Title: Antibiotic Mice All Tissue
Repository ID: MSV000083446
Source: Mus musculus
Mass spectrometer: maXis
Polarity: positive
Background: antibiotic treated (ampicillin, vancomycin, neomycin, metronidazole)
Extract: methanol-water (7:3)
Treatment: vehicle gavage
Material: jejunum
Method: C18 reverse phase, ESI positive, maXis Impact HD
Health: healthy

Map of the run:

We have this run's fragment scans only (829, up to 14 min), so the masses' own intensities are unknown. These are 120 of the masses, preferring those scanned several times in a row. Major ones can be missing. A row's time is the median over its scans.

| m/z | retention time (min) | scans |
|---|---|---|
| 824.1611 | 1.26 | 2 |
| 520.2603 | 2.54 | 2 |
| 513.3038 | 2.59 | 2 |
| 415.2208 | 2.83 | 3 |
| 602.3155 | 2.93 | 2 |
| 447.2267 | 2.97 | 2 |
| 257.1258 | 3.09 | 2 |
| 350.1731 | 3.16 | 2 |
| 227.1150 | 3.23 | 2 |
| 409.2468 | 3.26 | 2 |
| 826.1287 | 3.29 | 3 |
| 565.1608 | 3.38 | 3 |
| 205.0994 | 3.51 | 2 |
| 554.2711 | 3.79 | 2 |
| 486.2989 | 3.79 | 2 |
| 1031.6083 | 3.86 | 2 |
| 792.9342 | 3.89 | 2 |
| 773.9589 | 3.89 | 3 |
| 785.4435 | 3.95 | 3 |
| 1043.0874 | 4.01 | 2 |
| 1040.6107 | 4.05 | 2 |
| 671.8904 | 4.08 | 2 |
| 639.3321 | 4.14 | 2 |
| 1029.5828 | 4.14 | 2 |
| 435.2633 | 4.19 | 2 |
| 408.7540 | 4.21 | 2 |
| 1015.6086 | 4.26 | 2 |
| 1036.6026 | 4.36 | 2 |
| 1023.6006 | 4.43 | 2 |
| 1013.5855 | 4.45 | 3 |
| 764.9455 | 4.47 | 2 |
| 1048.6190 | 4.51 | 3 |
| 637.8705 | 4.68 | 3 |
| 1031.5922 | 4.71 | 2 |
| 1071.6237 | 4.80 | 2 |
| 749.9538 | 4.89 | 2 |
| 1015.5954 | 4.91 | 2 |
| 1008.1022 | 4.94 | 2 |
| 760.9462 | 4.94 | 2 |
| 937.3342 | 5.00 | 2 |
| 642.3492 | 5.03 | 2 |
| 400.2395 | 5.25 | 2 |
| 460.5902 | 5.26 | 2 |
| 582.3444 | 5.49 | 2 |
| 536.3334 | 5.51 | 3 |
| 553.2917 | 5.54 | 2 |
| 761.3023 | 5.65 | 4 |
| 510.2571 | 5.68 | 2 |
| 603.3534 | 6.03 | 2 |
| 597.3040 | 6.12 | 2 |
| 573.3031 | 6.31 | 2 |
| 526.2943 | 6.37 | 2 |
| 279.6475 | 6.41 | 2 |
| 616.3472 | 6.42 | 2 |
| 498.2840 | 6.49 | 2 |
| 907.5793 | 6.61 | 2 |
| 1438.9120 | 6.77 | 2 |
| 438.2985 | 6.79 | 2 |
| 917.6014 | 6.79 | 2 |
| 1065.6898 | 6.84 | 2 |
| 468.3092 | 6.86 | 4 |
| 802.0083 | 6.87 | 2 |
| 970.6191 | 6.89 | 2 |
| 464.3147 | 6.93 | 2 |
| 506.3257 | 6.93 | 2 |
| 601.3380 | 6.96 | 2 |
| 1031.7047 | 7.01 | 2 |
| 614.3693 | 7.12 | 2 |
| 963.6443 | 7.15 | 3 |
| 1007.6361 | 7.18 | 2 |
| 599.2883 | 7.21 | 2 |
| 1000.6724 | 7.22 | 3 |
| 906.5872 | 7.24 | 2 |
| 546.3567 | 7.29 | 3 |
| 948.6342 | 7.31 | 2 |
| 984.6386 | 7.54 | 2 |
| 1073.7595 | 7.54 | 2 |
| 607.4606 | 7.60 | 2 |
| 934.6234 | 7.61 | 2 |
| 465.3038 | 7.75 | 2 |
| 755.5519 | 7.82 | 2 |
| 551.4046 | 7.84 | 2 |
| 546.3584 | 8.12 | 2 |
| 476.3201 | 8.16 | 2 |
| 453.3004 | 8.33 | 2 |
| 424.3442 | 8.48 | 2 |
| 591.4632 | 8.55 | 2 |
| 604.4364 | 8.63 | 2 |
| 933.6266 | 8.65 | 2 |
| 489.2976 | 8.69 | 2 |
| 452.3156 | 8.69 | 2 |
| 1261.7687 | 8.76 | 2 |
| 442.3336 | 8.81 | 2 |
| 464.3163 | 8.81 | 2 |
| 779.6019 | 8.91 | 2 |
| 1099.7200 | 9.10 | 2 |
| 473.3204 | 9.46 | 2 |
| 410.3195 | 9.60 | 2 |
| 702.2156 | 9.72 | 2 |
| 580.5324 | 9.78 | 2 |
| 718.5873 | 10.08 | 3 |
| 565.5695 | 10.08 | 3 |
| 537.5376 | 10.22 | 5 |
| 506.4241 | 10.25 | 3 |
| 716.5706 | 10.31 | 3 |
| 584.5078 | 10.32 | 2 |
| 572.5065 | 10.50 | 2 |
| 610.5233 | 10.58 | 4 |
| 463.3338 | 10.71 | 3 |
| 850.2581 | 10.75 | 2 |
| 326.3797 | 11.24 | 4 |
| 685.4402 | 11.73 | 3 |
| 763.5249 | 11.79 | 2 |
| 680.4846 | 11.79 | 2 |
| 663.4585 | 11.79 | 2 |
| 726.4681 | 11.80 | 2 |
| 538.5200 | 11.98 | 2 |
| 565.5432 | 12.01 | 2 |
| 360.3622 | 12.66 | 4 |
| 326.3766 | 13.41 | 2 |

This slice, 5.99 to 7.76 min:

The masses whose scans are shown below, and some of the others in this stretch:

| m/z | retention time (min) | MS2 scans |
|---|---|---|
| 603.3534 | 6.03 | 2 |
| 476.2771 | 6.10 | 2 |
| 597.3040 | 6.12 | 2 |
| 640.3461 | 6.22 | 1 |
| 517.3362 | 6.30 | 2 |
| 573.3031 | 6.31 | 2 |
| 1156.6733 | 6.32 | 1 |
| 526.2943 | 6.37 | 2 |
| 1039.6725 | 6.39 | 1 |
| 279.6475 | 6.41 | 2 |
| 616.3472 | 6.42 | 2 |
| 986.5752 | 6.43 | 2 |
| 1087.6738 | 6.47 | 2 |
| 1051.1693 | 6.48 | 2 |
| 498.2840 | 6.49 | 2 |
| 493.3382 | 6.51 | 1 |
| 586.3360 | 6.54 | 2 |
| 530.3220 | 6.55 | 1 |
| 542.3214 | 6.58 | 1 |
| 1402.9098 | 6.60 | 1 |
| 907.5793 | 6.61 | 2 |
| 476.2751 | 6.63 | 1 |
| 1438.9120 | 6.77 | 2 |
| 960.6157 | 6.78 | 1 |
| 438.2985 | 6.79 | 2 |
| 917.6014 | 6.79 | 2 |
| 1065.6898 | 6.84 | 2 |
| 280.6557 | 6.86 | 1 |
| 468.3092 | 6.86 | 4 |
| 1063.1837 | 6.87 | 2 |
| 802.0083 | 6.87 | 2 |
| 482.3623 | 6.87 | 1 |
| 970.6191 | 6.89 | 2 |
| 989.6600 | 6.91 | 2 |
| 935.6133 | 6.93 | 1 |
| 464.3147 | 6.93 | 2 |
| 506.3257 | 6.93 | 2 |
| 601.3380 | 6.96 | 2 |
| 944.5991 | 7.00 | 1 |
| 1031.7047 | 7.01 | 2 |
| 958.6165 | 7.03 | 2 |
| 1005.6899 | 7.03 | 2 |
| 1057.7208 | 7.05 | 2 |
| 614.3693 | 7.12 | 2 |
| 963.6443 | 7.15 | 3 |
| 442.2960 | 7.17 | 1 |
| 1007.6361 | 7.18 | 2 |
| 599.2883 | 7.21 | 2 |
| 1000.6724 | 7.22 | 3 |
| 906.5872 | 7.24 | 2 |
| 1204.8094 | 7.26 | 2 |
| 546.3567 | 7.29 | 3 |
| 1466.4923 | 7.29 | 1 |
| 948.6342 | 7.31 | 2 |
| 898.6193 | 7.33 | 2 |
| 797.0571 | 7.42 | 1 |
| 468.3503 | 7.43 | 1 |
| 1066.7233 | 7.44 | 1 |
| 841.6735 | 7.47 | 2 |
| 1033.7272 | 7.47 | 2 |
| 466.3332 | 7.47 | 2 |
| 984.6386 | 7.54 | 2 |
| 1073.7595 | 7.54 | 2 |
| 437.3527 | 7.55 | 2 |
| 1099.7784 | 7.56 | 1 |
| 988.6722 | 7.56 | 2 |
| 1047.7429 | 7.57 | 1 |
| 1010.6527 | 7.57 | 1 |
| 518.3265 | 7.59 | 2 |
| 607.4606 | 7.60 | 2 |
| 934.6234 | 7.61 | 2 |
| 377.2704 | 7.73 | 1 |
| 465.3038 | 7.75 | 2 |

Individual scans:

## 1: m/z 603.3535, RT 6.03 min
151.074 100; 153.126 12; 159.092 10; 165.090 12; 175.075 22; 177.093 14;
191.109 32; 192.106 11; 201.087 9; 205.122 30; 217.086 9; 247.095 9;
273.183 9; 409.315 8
Best ion formula, uncertain: C34H51O9+. This scan alone may not settle the call. Estimated probability 0.87.
Fragment ions:
247.095 C14H15O4+
217.086 C13H13O3+
205.122 C13H17O2+
191.109 C12H15O2+
177.093 C11H13O2+
175.075 C11H11O2+
165.090 C10H13O2+
153.126 C10H17O+

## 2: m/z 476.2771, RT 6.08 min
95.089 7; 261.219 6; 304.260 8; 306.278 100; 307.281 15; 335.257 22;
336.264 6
Likely the lipid LPE 18:3 (C23H42NO7P, [M+H]+). Estimated probability 0.81.
Fragment ions:
336.264 C17H39NO3P+
335.257 C21H35O3+
306.278 C20H36NO+

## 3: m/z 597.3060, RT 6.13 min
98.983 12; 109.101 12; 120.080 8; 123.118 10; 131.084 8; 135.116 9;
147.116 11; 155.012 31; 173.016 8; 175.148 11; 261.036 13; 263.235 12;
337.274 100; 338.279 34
A weak lead: LPI 18:2, C27H49O12P, [M+H]+. Estimated probability 0.66.
Fragment ions:
337.274 C21H37O3+
263.235 C18H31O+
175.148 C13H19+
147.116 C11H15+
135.116 C10H15+
123.118 C9H15+
109.101 C8H13+
98.983 H4O4P+

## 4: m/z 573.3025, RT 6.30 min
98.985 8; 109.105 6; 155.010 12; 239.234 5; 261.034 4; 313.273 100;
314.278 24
Likely the lipid LPI 16:0 (C25H49O12P, [M+H]+). Estimated probability 0.72.
Fragment ions:
313.273 C19H37O3+
155.010 C3H8O5P+
98.985 H4O4P+

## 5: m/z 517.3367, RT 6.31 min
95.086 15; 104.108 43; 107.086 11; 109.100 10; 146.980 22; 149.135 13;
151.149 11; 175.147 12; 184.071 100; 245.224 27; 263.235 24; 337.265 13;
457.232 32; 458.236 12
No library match. No formula scored well. By mass alone: 151.149 C11H19+, 149.135 C11H17+, 104.108 C5H14NO+, 95.086 C7H11+. Commonly read as 104.108 (choline), though other structures fit.

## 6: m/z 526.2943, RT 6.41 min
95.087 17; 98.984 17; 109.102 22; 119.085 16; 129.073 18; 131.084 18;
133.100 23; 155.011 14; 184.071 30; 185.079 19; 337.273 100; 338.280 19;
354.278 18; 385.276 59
Best ion formula, uncertain: C27H45NO7P+. Estimated probability 0.80.
Fragment ions:
385.276 C25H37O3+
337.273 C21H37O3+
185.079 C9H13O4+
155.011 C3H8O5P+
133.100 C10H13+
119.085 C9H11+
109.102 C8H13+
98.984 H4O4P+
95.087 C7H11+

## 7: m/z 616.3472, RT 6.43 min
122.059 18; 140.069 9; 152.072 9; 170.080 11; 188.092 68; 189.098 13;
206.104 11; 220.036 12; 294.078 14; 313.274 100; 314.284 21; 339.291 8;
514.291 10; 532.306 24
Ion C27H55NO12P+, likely [M+H]+ of C27H54NO12P; structure open. Estimated probability 0.87. Class: Glycerophospholipids.
Chance of each structure for C27H54NO12P [M+H]+:
CCCCCCCCCCCCCCCC(=O)OCC(O)COP(=O)(O)OCCNCC1(O)OCC(O)C(O)C1O 41%
CCCCCCCCCCCCCCCC(=O)OC(CO)COP(=O)(O)OCCNCC1(O)OCC(O)C(O)C1O 13%
not listed 46%
Fragment ions:
532.306 C26H47NO8P+
339.291 C21H39O3+
314.284 C22H36N+
313.274 C19H37O3+
206.104 C8H16NO5+
188.092 C8H14NO4+
170.080 C8H12NO3+
152.072 C8H10NO2+
140.069 C7H10NO2+
122.059 C7H8NO+

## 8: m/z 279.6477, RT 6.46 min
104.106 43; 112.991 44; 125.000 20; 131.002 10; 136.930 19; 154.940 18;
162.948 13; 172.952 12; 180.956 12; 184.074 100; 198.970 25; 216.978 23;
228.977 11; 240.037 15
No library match. No formula scored well.

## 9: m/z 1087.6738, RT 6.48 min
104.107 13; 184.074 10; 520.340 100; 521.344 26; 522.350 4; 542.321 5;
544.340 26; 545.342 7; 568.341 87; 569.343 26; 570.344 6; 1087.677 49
Best ion formula, uncertain: C56H101N2O14P2+. This scan alone may not settle the call. Much of the strong signal is not assigned to this ion.

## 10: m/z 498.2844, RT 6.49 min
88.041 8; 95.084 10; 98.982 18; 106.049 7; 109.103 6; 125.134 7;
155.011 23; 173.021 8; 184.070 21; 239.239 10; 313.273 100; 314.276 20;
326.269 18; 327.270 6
Likely the lipid LPS 16:0 (C22H44NO9P, [M+H]+). Estimated probability 0.73.
Fragment ions:
326.269 C19H36NO3+
313.273 C19H37O3+
239.239 C16H31O+
173.021 C3H10O6P+
155.011 C3H8O5P+
125.134 C9H17+
109.103 C8H13+
106.049 C3H8NO3+
88.041 C3H6NO2+

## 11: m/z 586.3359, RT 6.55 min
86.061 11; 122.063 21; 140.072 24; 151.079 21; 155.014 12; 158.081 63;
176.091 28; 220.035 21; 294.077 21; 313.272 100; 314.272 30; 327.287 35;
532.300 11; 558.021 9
Ion C26H53NO11P+, likely [M+H]+ of C26H52NO11P; structure open. This scan alone may not settle the call. Estimated probability 0.73.
Fragment ions:
532.300 C26H47NO8P+
327.287 C20H39O3+
313.272 C19H37O3+
176.091 C7H14NO4+
158.081 C7H12NO3+
140.072 C7H10NO2+
86.061 C4H8NO+

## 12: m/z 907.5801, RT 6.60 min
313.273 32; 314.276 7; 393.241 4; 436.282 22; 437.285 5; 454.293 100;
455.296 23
Composition C42H89N2O14P2+; not identified further. Estimated probability 1.00.
Fragment ions:
313.273 C19H37O3+

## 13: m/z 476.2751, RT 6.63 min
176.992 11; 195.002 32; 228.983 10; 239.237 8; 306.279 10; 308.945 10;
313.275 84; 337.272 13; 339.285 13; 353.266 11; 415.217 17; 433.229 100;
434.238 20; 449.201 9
A weak lead: LPE 16:0, C21H44NO7P, [M+Na]+. Estimated probability 0.65.
Fragment ions:
433.229 C19H39NaO7P+
353.266 C19H38NaO4+
339.285 C19H40NaO3+
337.272 C19H38NaO3+
313.275 C19H37O3+
239.237 C16H31O+
176.992 C3H7NaO5P+

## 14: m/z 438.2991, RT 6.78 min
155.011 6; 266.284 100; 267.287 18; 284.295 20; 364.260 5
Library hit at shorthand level: LPE O-16:1 | C21H44NO6P | [M+H]+.
Fragment ions:
364.260 C18H39NO4P+
284.295 C18H38NO+
266.284 C18H36N+
155.011 C3H8O5P+

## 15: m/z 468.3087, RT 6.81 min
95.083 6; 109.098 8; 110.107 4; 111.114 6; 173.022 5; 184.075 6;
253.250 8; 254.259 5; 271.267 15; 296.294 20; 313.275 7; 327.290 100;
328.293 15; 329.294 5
Composition C22H47NO7P+; not identified further. Estimated probability 0.95.
Fragment ions:
327.290 C20H39O3+
313.275 C19H37O3+
296.294 C19H38NO+
271.267 C17H35O2+

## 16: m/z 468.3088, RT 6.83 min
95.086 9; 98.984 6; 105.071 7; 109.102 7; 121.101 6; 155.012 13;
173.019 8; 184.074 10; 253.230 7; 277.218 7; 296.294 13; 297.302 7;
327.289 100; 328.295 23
Composition C22H47NO7P+; not identified further. Estimated probability 1.00. Class: Glycerophospholipids.
Fragment ions:
327.289 C20H39O3+
296.294 C19H38NO+
184.074 C5H15NO4P+
121.101 C9H13+
109.102 C8H13+
105.071 C8H9+
98.984 H4O4P+
95.086 C7H11+

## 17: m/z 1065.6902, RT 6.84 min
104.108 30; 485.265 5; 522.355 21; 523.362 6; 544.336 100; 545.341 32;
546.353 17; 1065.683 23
Composition C52H104N2NaO14P2+; not identified further. Much of the strong signal is not assigned to this ion.

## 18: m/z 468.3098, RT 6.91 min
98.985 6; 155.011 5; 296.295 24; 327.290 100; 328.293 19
lysophosphatidylethanolamine; LPE 17:0; C22H46NO7P; [M+H]+. The spectrum gives chain length, not branching or attachment site.
Fragment ions:
327.290 C20H39O3+
296.295 C19H38NO+
155.011 C3H8O5P+
98.985 H4O4P+

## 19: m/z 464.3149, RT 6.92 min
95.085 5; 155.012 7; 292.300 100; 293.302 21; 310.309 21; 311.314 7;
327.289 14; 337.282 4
Composition C23H47NO6P+; not identified further. Estimated probability 1.00. Class: Glycerophospholipids.
Fragment ions:
327.289 C20H39O3+
310.309 C20H40NO+
292.300 C20H38N+
95.085 C7H11+

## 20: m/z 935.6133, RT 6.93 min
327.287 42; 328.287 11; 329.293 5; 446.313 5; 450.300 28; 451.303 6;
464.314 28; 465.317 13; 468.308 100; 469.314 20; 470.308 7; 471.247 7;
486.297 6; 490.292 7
Comes out with scan 18, and the two masses fit one molecule, C22H46NO7P, as [M+H]+ there and [2M+H]+ here. Going by this scan only: [2M+H]+ of C22H46NO7P; a weak lead is CCCCCCCCCCCCCCCC(=O)OCC(COP(=O)(O)OCCN)OC or something close to it. Estimated probability 0.52. Class: Glycerophospholipids. This ion alone may not settle the call.
Fragment ions:
328.287 C19H38NO3+
327.287 C20H39O3+

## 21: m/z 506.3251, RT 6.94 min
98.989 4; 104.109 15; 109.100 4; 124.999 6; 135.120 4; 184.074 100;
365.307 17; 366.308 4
Composition C25H49NO7P+; not identified further. Estimated probability 0.99. Class: Glycerophospholipids.
Fragment ions:
365.307 C23H41O3+
184.074 C5H15NO4P+
124.999 C2H6O4P+
109.100 C8H13+
104.109 C5H14NO+

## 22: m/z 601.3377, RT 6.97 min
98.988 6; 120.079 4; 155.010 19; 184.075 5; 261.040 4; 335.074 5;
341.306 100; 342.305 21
Likely the lipid LPI 18:0 (C27H53O12P, [M+H]+). Estimated probability 0.74.
Fragment ions:
341.306 C21H41O3+
335.074 C9H20O11P+
155.010 C3H8O5P+

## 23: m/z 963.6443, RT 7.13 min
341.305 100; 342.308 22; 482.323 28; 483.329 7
Composition C46H97N2O14P2+; not identified further. Estimated probability 0.93. Class: Glycerophospholipids.
Fragment ions:
341.305 C21H41O3+

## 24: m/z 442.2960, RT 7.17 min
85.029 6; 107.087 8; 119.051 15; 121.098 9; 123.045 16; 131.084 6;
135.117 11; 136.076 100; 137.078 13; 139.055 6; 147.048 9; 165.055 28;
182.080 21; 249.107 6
A weak lead: FA 18:3 amide of tyrosine, C27H39NO4, [M+H]+. Estimated probability 0.56.
Fragment ions:
182.080 C9H12NO3+
165.055 C9H9O3+
139.055 C11H7+
136.076 C8H10NO+
135.117 C10H15+
123.045 C7H7O2+
119.051 C8H7O+
107.087 C8H11+
85.029 C4H5O2+

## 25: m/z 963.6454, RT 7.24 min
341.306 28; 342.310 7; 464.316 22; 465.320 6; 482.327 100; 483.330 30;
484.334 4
Composition C46H97N2O14P2+; not identified further. Estimated probability 0.95. Class: Glycerophospholipids.

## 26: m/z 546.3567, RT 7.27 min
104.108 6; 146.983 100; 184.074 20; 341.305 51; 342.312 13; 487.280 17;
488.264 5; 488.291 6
Likely the lipid LPC 18:0 (C26H54NO7P, [M+Na]+). Estimated probability 0.76.
Fragment ions:
487.280 C23H45NaO7P+
341.305 C21H41O3+
146.983 C2H5NaO4P+
104.108 C5H14NO+

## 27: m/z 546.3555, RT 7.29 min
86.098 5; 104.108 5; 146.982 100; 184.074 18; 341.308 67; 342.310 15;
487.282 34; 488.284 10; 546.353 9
Likely the lipid LPC 18:0 (C26H54NO7P, [M+Na]+). Estimated probability 0.77.
Fragment ions:
546.353 precursor
487.282 C23H45NaO7P+
341.308 C21H41O3+
146.982 C2H5NaO4P+
104.108 C5H14NO+
86.098 C5H12N+

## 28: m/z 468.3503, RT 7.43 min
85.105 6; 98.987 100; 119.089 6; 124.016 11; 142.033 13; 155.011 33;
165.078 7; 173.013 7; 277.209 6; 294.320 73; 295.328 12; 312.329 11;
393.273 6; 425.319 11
A weak lead: LPE O-18:0, C23H50NO6P, [M+H]+. This scan alone may not settle the call. Estimated probability 0.60.
Fragment ions:
393.273 C20H42O5P+
312.329 C20H42NO+
155.011 C3H8O5P+
124.016 C2H7NO3P+

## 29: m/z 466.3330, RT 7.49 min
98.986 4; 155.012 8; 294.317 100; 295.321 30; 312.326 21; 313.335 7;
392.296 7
Composition C23H49NO6P+; not identified further. Estimated probability 1.00. Class: Glycerophospholipids.
Fragment ions:
392.296 C20H43NO4P+
312.326 C20H42NO+
294.317 C20H40N+
98.986 H4O4P+

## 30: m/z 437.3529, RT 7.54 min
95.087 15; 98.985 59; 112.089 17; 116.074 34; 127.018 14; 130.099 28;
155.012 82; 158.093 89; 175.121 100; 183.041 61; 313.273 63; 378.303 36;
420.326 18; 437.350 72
Likely the lipid FA 18:2 amide of arginine (C24H44N4O3, [M+H]+). Estimated probability 0.83.
Fragment ions:
437.350 precursor
420.326 C24H42N3O3+
378.303 C23H40NO3+
313.273 C19H37O3+
175.121 C6H15N4O2+
158.093 C6H12N3O2+
130.099 C5H12N3O+
95.087 C7H11+

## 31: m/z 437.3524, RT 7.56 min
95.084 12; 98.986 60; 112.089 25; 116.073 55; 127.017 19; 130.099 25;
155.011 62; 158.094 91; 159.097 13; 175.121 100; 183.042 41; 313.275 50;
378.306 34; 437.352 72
Likely the lipid FA 18:2 amide of arginine (C24H44N4O3, [M+H]+). Estimated probability 0.83.
Fragment ions:
437.352 precursor
313.275 C19H37O3+
158.094 C6H12N3O2+
116.073 C5H10NO2+
95.084 C7H11+

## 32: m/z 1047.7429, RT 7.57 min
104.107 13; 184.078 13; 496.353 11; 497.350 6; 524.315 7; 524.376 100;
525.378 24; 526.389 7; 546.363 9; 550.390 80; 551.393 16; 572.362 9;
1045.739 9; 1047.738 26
Best ion formula, uncertain: C52H109N2O14P2+. This ion alone may not settle the call. Much of the strong signal is not assigned to this ion.

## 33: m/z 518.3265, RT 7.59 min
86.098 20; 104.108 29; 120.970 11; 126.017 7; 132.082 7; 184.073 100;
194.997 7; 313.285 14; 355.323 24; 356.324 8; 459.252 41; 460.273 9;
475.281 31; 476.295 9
A weak lead: LPC 18:3, C26H48NO7P, [M+H]+. Estimated probability 0.56.
Fragment ions:
475.281 C24H44O7P+
459.252 C23H40O7P+
355.323 C22H43O3+
184.073 C5H15NO4P+
132.082 C9H10N+
120.970 C2H2O4P+
104.108 C5H14NO+
86.098 C5H12N+

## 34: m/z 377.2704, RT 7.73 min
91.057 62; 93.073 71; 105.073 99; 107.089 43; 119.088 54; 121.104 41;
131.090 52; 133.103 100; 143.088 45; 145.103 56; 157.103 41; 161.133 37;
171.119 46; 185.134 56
Best ion formula, uncertain: C21H38NaO4+. This ion alone may not settle the call. Much of the strong signal is not assigned to this ion.

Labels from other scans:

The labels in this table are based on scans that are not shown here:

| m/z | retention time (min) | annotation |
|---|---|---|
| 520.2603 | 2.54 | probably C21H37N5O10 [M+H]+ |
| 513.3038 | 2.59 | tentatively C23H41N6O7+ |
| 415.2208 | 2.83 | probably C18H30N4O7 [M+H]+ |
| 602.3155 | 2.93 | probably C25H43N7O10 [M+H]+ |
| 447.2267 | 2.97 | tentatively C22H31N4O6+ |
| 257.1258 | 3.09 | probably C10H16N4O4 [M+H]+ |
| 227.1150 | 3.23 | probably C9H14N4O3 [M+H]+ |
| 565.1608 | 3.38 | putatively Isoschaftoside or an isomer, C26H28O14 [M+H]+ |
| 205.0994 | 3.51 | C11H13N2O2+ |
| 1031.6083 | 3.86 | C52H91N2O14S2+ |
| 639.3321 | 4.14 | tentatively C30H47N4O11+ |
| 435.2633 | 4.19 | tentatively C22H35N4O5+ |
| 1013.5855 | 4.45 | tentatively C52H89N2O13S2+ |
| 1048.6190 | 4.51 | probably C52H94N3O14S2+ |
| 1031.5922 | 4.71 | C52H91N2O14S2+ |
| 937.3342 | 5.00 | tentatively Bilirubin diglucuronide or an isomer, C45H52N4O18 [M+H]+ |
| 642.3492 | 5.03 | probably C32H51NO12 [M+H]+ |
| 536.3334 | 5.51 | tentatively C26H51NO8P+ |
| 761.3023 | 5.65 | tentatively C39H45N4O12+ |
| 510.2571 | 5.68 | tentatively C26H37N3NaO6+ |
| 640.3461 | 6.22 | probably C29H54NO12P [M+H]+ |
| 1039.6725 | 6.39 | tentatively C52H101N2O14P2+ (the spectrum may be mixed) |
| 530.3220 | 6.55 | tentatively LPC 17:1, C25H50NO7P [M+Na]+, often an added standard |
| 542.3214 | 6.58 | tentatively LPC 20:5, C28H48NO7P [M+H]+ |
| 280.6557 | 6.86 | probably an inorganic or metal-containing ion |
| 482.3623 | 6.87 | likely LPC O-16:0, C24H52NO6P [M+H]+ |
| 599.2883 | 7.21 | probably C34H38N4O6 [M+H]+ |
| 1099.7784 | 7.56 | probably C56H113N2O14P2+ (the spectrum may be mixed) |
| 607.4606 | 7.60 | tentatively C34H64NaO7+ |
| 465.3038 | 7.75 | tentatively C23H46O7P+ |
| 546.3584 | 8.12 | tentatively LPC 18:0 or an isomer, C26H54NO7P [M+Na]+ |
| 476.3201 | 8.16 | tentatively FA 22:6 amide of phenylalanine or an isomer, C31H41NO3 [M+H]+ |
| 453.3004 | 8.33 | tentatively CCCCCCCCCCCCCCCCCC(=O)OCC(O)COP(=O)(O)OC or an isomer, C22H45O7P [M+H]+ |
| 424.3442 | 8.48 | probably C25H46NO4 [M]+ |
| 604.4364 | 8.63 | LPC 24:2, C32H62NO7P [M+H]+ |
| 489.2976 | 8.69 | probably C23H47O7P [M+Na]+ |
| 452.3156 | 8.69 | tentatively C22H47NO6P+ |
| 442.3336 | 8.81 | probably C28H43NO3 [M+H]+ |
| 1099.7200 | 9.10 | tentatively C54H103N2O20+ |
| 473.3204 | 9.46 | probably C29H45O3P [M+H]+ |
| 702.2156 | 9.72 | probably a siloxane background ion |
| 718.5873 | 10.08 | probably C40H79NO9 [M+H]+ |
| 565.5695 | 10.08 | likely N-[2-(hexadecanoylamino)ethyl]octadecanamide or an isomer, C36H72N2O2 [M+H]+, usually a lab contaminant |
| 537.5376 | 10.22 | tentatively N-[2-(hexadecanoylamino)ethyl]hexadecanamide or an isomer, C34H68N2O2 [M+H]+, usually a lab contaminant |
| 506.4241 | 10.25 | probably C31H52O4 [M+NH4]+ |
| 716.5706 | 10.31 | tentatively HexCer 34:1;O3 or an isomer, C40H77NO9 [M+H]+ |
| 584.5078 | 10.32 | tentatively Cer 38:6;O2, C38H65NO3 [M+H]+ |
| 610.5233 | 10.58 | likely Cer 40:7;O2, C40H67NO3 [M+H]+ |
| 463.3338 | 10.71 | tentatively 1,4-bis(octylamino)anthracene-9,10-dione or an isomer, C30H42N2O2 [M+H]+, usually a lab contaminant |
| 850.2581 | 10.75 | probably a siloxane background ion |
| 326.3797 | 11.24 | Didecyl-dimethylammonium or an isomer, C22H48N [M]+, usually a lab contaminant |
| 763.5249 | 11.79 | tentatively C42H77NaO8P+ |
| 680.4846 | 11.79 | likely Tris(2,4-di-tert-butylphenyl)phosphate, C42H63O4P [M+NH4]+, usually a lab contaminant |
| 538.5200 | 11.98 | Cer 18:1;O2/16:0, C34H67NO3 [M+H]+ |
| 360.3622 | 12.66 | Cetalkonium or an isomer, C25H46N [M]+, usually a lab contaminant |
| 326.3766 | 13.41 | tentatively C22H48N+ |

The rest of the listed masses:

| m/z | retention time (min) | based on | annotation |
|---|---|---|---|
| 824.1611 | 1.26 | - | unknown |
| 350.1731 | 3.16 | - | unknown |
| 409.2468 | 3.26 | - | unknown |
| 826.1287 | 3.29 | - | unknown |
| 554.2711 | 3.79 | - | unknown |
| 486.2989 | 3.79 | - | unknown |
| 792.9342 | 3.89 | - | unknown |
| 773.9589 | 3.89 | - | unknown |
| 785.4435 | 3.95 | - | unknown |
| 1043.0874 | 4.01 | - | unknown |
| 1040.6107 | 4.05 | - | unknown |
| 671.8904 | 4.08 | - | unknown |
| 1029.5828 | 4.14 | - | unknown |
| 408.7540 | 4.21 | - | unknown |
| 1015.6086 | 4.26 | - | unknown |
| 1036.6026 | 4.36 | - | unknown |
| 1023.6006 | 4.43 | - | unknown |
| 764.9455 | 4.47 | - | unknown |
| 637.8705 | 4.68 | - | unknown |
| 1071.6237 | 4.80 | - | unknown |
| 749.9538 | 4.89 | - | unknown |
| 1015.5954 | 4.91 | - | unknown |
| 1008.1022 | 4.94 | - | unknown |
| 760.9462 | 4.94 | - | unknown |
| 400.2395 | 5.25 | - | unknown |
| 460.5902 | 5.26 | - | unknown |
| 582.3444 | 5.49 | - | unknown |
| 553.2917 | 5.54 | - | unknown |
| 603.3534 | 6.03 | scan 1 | tentatively C34H51O9+ |
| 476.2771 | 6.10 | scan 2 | likely LPE 18:3, C23H42NO7P [M+H]+ |
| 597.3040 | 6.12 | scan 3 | tentatively LPI 18:2, C27H49O12P [M+H]+ |
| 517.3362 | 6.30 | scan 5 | unknown |
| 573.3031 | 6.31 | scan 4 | likely LPI 16:0, C25H49O12P [M+H]+ |
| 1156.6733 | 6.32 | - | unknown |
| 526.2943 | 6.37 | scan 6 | tentatively C27H45NO7P+ |
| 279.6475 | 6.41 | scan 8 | unknown |
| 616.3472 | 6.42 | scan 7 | probably C27H54NO12P [M+H]+ |
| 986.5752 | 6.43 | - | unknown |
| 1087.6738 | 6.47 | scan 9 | tentatively C56H101N2O14P2+ (the spectrum may be mixed) |
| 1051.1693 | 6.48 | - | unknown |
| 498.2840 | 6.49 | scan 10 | likely LPS 16:0, C22H44NO9P [M+H]+ |
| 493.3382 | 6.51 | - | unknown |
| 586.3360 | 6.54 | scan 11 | probably C26H52NO11P [M+H]+ |
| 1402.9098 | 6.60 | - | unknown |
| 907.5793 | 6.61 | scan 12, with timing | probably [2M+H]+ of the molecule that gives 476.2751 (tentatively LPE 16:0) |
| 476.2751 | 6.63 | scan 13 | tentatively LPE 16:0, C21H44NO7P [M+Na]+ |
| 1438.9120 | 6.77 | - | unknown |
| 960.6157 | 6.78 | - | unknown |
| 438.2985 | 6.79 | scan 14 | putatively LPE O-16:1, C21H44NO6P [M+H]+ |
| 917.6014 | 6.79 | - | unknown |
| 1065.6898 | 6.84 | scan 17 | probably C52H104N2NaO14P2+ (the spectrum may be mixed) |
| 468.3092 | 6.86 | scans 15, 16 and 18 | LPE 17:0, C22H46NO7P [M+H]+ |
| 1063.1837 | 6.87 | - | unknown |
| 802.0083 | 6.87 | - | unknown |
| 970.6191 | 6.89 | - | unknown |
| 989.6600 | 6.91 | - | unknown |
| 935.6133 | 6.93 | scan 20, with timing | tentatively CCCCCCCCCCCCCCCC(=O)OCC(COP(=O)(O)OCCN)OC or an isomer, C22H46NO7P [2M+H]+, though it may just be [2M+H]+ of the molecule that gives 468.3092 (LPE 17:0) |
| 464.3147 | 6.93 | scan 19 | C23H47NO6P+ |
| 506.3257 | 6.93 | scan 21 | C25H49NO7P+ |
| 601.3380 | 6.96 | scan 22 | likely LPI 18:0, C27H53O12P [M+H]+ |
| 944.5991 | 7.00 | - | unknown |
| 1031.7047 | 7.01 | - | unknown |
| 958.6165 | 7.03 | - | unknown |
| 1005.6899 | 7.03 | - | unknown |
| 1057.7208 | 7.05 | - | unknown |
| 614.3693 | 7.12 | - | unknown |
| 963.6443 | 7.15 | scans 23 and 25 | C46H97N2O14P2+ |
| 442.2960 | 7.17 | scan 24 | tentatively FA 18:3 amide of tyrosine, C27H39NO4 [M+H]+ |
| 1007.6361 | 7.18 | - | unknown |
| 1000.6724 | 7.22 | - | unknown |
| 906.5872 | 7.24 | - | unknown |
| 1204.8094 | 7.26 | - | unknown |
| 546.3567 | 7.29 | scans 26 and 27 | likely LPC 18:0, C26H54NO7P [M+Na]+ |
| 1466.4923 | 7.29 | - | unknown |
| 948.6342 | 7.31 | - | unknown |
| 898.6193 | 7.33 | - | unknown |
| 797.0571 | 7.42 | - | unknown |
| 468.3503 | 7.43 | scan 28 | tentatively LPE O-18:0, C23H50NO6P [M+H]+ |
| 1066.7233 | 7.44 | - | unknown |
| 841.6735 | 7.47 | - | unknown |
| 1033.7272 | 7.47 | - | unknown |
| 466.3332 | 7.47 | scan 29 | C23H49NO6P+ |
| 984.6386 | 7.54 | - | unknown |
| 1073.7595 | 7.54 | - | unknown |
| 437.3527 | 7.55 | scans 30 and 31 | likely FA 18:2 amide of arginine, C24H44N4O3 [M+H]+ |
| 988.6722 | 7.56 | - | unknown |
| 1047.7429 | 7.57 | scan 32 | tentatively C52H109N2O14P2+ (the spectrum may be mixed) |
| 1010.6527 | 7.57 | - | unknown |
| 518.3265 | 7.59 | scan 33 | tentatively LPC 18:3, C26H48NO7P [M+H]+ |
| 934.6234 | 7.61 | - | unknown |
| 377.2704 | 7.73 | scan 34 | tentatively C21H38NaO4+ (the spectrum may be mixed) |
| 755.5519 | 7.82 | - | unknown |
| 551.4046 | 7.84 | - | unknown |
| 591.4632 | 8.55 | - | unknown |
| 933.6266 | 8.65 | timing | probably [2M+H]+ of the molecule that gives 489.2976 (C23H47O7P) |
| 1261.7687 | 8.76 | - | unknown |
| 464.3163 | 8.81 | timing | probably [M+Na]+ of the molecule that gives 442.3336 (C28H43NO3) |
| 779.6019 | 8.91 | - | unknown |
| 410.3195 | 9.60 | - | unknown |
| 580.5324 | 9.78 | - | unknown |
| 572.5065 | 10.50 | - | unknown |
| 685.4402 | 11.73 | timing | probably [M+Na]+ of the molecule that gives 680.4846 (likely Tris(2,4-di-tert-butylphenyl)phosphate), usually a lab contaminant |
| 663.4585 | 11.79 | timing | probably [M+H]+ of the molecule that gives 680.4846 (likely Tris(2,4-di-tert-butylphenyl)phosphate), usually a lab contaminant |
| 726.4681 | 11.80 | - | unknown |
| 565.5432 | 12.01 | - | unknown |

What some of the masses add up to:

- At 6.63 min, 2 masses probably come from one molecule, tentatively LPE 16:0 (C21H44NO7P): 476.2751 [M+Na]+ and 907.5793 [2M+H]+.
- At 8.69 min, 2 masses probably come from one molecule, C23H47O7P: 489.2976 [M+Na]+ and 933.6266 [2M+H]+.
- At 8.81 min, 2 masses probably come from one molecule, C28H43NO3: 442.3336 [M+H]+ and 464.3163 [M+Na]+.
- At 11.79 min, 3 masses probably come from one molecule, likely Tris(2,4-di-tert-butylphenyl)phosphate (C42H63O4P), usually a lab contaminant: 680.4846 [M+NH4]+, 663.4585 [M+H]+ and 685.4402 [M+Na]+.